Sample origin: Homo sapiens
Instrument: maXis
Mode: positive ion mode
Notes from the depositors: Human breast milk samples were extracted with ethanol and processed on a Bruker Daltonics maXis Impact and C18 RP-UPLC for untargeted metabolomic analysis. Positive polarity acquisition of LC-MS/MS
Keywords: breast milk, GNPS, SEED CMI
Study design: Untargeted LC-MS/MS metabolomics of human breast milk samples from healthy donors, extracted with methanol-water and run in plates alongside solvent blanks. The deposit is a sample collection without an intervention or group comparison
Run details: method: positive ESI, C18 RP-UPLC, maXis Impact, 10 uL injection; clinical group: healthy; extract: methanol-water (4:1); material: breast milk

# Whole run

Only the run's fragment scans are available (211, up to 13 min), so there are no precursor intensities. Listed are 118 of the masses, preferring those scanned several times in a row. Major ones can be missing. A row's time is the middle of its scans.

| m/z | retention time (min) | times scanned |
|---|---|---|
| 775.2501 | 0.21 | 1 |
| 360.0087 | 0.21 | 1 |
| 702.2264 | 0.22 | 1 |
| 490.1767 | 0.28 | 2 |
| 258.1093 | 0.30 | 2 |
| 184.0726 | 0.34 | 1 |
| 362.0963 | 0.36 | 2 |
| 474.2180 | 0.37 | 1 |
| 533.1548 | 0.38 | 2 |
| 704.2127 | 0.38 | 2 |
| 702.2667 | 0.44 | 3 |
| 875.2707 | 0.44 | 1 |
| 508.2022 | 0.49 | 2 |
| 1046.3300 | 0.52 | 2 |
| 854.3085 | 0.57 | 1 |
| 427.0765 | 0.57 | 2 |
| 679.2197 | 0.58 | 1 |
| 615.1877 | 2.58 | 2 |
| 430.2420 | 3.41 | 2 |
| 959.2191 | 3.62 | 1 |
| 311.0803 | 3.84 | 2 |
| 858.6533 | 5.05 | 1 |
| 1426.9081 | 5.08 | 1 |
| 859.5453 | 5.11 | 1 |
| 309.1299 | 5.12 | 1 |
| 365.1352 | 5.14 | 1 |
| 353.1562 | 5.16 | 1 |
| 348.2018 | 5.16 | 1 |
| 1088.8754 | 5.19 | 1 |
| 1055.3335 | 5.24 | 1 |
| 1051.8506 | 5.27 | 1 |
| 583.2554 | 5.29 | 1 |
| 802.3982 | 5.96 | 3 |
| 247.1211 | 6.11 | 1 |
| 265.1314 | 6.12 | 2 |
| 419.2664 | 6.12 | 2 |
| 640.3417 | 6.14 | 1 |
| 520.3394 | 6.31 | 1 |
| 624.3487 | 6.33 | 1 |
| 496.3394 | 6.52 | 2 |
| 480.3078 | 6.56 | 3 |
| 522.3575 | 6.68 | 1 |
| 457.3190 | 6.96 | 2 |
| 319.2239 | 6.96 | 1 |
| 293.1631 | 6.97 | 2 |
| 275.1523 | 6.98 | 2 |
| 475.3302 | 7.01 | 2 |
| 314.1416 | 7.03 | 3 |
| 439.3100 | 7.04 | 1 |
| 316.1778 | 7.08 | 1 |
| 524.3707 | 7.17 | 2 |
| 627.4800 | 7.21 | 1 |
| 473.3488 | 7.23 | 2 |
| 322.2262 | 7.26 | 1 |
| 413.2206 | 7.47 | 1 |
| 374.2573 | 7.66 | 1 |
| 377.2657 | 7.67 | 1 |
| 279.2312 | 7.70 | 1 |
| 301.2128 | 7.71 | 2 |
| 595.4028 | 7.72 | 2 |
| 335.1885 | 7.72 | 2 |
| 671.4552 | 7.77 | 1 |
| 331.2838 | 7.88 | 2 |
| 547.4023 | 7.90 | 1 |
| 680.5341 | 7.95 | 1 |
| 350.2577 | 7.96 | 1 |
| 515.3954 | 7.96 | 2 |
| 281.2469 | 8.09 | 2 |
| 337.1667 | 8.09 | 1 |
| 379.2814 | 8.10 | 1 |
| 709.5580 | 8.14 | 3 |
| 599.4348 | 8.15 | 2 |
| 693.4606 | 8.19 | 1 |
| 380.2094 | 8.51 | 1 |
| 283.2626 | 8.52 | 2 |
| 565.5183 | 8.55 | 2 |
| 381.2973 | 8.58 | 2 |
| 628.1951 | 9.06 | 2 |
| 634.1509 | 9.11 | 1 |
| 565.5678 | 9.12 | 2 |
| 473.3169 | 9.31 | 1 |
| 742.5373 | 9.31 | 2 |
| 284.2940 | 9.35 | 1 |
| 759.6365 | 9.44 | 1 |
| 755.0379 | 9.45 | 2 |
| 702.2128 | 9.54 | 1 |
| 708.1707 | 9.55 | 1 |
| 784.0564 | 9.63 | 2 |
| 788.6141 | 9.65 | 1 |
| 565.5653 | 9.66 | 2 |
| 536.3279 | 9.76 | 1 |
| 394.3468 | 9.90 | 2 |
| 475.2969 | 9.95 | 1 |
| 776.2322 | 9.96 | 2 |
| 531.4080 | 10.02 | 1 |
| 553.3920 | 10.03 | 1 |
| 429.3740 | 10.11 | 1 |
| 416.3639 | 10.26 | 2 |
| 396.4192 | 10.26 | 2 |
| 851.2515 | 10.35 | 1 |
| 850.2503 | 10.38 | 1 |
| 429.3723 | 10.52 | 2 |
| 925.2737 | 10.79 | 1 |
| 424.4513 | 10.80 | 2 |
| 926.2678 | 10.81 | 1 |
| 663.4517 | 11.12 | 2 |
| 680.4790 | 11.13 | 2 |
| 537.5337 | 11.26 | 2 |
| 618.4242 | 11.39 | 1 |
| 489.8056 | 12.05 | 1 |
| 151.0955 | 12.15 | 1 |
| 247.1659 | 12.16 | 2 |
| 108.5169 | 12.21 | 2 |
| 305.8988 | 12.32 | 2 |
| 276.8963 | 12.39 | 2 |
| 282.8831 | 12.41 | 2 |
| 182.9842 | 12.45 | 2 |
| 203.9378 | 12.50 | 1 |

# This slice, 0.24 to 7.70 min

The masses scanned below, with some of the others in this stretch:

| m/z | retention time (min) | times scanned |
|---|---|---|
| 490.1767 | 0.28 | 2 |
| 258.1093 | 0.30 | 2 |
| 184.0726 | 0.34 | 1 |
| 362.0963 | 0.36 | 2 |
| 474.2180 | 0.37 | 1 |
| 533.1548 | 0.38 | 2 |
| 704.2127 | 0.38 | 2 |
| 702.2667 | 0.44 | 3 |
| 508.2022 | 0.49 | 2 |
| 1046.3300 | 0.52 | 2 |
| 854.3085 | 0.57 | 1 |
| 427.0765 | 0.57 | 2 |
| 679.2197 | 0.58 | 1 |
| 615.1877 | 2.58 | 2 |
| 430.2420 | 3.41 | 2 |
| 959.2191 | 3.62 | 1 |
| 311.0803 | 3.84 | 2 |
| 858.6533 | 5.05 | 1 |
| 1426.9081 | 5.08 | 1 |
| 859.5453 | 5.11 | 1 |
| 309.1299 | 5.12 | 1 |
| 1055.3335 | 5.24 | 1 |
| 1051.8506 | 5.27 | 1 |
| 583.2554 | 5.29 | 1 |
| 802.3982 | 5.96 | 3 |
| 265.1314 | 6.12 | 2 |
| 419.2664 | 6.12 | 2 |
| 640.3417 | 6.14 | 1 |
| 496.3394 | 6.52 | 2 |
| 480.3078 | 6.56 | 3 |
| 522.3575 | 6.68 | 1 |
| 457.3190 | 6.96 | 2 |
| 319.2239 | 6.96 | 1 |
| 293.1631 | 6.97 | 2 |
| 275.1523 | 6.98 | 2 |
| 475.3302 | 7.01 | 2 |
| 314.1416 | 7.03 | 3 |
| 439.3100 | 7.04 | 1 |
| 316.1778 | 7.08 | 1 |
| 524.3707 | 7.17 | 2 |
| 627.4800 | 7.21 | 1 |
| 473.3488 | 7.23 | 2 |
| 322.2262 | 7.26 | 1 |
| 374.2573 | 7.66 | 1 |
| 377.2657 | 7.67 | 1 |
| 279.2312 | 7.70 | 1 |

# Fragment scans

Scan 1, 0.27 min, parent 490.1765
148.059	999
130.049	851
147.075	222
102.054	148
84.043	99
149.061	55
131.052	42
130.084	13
Likely magnesium adduct ion: MgC17H30N4O11+.

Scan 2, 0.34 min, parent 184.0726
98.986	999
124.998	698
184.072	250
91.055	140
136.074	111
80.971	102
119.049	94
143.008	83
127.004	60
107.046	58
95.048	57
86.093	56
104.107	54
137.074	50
Ion formula C5H15NO4P+; adduct and structure open. A better scan would help confirm this.

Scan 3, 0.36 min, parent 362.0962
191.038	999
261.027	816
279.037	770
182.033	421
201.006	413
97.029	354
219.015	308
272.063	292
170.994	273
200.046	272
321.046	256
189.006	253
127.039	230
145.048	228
Low-mass fragments fit 127.039 C6H7O3+, 97.029 C5H5O2+. Formula: undetermined. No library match.

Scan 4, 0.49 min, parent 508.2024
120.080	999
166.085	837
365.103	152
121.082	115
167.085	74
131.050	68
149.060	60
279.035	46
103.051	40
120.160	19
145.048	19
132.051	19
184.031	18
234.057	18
Tentative composition C21H34NO13+. This ion alone may not settle the call.
Fragment ions: m/z 166.085 C9H12NO2+ | m/z 120.080 C8H10N+

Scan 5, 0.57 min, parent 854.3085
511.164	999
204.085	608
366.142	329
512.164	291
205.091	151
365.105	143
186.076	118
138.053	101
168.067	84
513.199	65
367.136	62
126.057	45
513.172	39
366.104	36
Likely Glycan LNFP I, CC(=O)NC1C(OC2C(O)C(CO)OC(OC3C(CO)OC(O)C(O)C3O)C2O)OC(CO)C(O)C1OC1OC(CO)C(O)C(O)C1OC1OC(C)C(O)C(O)C1O or a close isomer (C32H55NO25, [M+H]+). A better scan would help confirm this.
Fragment ions: m/z 513.199 C17H37O17+ | m/z 511.164 C20H31O15+ | m/z 367.136 C18H23O8+ | m/z 365.105 C14H21O11+ | m/z 204.085 C8H14NO5+ | m/z 186.076 C8H12NO4+
Chance of each structure for C32H55NO25 [M+H]+: 0.04 CC(=O)NC1C(OC2C(CO)OC(OC3C(CO)OC(O)C(O)C3O)C(O)C2O)OC(CO)C(OC2OC(CO)C(O)C(O)C2O)C1OC1OC(C)C(O)C(O)C1O | 0.04 Glycan LNFP III, CC(=O)NC1C(OC2C(O)C(CO)OC(OC3C(CO)OC(O)C(O)C3O)C2O)OC(CO)C(OC2OC(CO)C(O)C(O)C2O)C1OC1OC(C)C(O)C(O)C1O | 0.04 Glycan LNFP I, CC(=O)NC1C(OC2C(O)C(CO)OC(OC3C(CO)OC(O)C(O)C3O)C2O)OC(CO)C(O)C1OC1OC(CO)C(O)C(O)C1OC1OC(C)C(O)C(O)C1O | 0.04 Lacto-N-fucopentaose-2, CC(=O)NC1C(OC2C(O)C(CO)OC(OC(C(O)CO)C(O)C(O)C=O)C2O)OC(CO)C(OC2OC(C)C(O)C(O)C2O)C1OC1OC(CO)C(O)C(O)C1O | 0.03 CC(=O)NC1C(OC2C(O)C(CO)OC(OC3C(CO)OC(O)C(O)C3O)C2O)OC(CO)C(OC2OC(C)C(O)C(O)C2O)C1OC1OC(CO)C(O)C(O)C1O | 0.81 none of these

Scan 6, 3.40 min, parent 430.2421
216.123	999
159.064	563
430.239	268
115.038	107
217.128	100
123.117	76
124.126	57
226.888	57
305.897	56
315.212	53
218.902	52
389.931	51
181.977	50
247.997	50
Tentative composition C21H36NO8+. A better scan would help confirm this.
Fragment ions: m/z 430.239 C21H36NO8+ precursor | m/z 216.123 C10H18NO4+ | m/z 159.064 C7H11O4+ | m/z 123.117 C9H15+ | m/z 115.038 C5H7O3+

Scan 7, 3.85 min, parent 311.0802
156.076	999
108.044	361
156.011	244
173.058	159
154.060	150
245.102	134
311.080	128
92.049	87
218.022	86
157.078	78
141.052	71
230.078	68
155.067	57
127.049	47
[M+H]+ of C12H14N4O4S, probably Sulfadimethoxine, COc1cc(NS(=O)(=O)c2ccc(N)cc2)nc(OC)n1. Likely class: Benzene and substituted derivatives.
Fragment ions: m/z 311.080 C12H15N4O4S+ precursor | m/z 245.102 C12H13N4O2+ | m/z 218.022 C6H8N3O4S+ (piece *S(=O)(=O)Nc1cc(OC)nc(OC)n1) | m/z 156.076 C6H10N3O2+ (piece *Nc1cc(OC)nc(OC)n1) | m/z 156.011 C6H6NO2S+ (piece *S(=O)(=O)c1ccc(N)cc1) | m/z 154.060 C6H8N3O2+ (piece *Nc1cc(OC)nc(OC)n1) | m/z 127.049 C5H7N2O2+ | m/z 108.044 C6H6NO+ | m/z 92.049 C6H6N+ (piece *c1ccc(N)cc1)
Chance of each structure for C12H14N4O4S [M+H]+: 0.78 Sulfadimethoxine, COc1cc(NS(=O)(=O)c2ccc(N)cc2)nc(OC)n1 | 0.09 sulphamoprine, COc1cc(OC)nc(NS(=O)(=O)c2ccc(N)cc2)n1 | 0.05 Sulfadoxine, COc1ncnc(NS(=O)(=O)c2ccc(N)cc2)c1OC | 0.08 none of these

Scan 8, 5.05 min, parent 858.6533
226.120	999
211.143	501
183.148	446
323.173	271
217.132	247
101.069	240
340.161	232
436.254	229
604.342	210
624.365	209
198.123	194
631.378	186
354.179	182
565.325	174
Formula: undetermined. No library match.

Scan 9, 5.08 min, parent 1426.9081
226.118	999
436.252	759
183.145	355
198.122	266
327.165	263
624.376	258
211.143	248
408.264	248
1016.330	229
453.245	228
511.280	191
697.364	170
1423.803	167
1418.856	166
Tentative composition C75H120N13O14+.
Fragment ions: m/z 226.118 C10H16N3O3+ | m/z 211.143 C11H19N2O2+ | m/z 198.122 C9H16N3O2+

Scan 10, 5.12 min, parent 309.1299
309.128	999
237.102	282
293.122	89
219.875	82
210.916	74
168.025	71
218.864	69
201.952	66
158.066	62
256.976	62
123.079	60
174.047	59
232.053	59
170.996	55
Tentative composition C14H22NaO6+. This ion alone may not settle the call.

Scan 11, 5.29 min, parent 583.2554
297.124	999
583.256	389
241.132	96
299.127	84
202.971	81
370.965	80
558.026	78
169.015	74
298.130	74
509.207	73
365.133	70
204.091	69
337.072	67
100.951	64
Tentative composition C33H35N4O6+.
Fragment ions: m/z 583.256 C33H35N4O6+ precursor | m/z 241.132 C15H17N2O+

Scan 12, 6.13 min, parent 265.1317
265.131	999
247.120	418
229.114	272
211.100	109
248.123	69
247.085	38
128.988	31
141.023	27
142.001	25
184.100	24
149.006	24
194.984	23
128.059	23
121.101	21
Precursor loses H2O to 247.120. Low-mass fragments fit 121.101 C9H13+. Formula: undetermined. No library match.

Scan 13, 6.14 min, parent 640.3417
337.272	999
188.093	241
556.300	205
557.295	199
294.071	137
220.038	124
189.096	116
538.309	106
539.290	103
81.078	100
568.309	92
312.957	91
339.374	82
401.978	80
[M+H]+ of C29H54NO12P; a weak lead is Hexosyl LPE 18:2, CCCCCC=CCC=CCCCCCCCC(=O)OC(CO)COP(=O)(O)OCCNC1OC(CO)C(O)C(O)C1O or something close to it. A better scan would help confirm this.
Fragment ions: m/z 556.300 C28H47NO8P+ | m/z 538.309 C25H49NO9P+ | m/z 337.272 C21H37O3+ | m/z 312.957 C7H6O12P+ | m/z 294.071 C10H17NO7P+
Chance of each structure for C29H54NO12P [M+H]+: 0.26 Hexosyl LPE 18:2, CCCCCC=CCC=CCCCCCCCC(=O)OC(CO)COP(=O)(O)OCCNC1OC(CO)C(O)C(O)C1O | 0.14 CCCCCC=CCC=CCCCCCCCC(=O)OC(CO)COP(=O)(O)OCCNCC1(O)OCC(O)C(O)C1O | 0.13 CCCCCC=CCC=CCCCCCCCC(=O)OCC(O)COP(=O)(O)OCCNCC1(O)OCC(O)C(O)C1O | 0.47 none of these

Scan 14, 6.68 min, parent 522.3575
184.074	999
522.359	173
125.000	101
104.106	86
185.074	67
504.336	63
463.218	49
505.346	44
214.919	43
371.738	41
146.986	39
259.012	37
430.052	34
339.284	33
Ion formula C26H53NO7P+; adduct and structure open. A better scan would help confirm this.

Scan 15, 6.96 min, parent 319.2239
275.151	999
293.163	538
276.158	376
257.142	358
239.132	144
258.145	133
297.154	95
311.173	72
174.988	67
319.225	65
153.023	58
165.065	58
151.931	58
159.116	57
Ion formula C18H32NaO3+; adduct and structure open. This ion alone may not settle the call. Much of the strong signal is not assigned to this ion.

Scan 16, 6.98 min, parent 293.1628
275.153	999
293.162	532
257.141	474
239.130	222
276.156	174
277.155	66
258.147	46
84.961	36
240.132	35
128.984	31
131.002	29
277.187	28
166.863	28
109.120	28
Precursor loses 2 H2O to 257.141, 3 H2O to 239.130. Formula candidates: C11H25N4O3S+, score 0.15. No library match.

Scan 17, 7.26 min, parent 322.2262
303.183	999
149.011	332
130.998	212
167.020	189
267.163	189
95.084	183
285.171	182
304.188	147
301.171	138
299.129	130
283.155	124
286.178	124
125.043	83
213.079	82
Low-mass fragments fit 95.084 C7H11+. Formula: undetermined. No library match.

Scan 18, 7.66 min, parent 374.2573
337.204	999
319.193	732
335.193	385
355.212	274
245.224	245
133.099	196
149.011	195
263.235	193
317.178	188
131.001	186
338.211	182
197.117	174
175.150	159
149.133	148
Formula: undetermined. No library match.

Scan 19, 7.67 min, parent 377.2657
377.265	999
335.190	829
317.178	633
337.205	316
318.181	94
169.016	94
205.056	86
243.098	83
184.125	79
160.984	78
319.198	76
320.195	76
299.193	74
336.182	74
Ion formula C21H38NaO4+; adduct and structure open. This ion alone may not settle the call. Much of the strong signal is not assigned to this ion.

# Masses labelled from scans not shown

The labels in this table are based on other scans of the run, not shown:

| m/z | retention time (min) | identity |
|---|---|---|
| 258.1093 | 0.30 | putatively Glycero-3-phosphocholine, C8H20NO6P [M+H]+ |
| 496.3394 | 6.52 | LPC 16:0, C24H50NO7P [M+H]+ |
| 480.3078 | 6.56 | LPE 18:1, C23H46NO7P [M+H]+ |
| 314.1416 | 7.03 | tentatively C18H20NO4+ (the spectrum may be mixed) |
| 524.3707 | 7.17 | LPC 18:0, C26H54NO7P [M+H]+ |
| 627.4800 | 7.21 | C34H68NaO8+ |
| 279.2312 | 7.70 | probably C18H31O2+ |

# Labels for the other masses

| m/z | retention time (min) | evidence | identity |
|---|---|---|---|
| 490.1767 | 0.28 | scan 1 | probably a magnesium adduct ion |
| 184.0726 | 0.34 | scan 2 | probably C5H15NO4P+ |
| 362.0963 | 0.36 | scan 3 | no label |
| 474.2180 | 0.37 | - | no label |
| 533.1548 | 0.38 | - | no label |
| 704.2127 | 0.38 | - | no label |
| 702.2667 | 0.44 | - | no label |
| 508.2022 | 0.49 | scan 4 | tentatively C21H34NO13+ |
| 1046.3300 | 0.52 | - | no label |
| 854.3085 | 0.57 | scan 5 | likely Glycan LNFP I or an isomer, C32H55NO25 [M+H]+ |
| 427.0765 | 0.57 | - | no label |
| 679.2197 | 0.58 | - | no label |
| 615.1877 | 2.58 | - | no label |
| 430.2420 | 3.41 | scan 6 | tentatively C21H36NO8+ |
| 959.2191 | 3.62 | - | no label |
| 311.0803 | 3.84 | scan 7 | likely Sulfadimethoxine, C12H14N4O4S [M+H]+, often an added standard |
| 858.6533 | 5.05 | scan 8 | no label |
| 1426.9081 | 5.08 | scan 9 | tentatively C75H120N13O14+ |
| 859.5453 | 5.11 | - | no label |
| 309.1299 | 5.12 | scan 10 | tentatively C14H22NaO6+ |
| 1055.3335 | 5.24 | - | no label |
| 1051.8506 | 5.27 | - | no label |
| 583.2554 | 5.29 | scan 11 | tentatively C33H35N4O6+ |
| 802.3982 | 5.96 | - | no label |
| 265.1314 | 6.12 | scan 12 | no label |
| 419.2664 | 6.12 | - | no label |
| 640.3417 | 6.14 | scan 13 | tentatively Hexosyl LPE 18:2 or an isomer, C29H54NO12P [M+H]+ |
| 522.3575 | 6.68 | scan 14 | probably C26H53NO7P+ |
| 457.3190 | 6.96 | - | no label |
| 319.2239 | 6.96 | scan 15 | probably C18H32NaO3+ (the spectrum may be mixed) |
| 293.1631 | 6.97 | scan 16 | no label |
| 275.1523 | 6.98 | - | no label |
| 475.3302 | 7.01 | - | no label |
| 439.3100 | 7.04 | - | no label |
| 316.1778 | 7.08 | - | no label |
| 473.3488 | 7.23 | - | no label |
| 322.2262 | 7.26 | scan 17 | no label |
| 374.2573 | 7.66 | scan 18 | no label |
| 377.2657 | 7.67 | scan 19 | probably C21H38NaO4+ (the spectrum may be mixed) |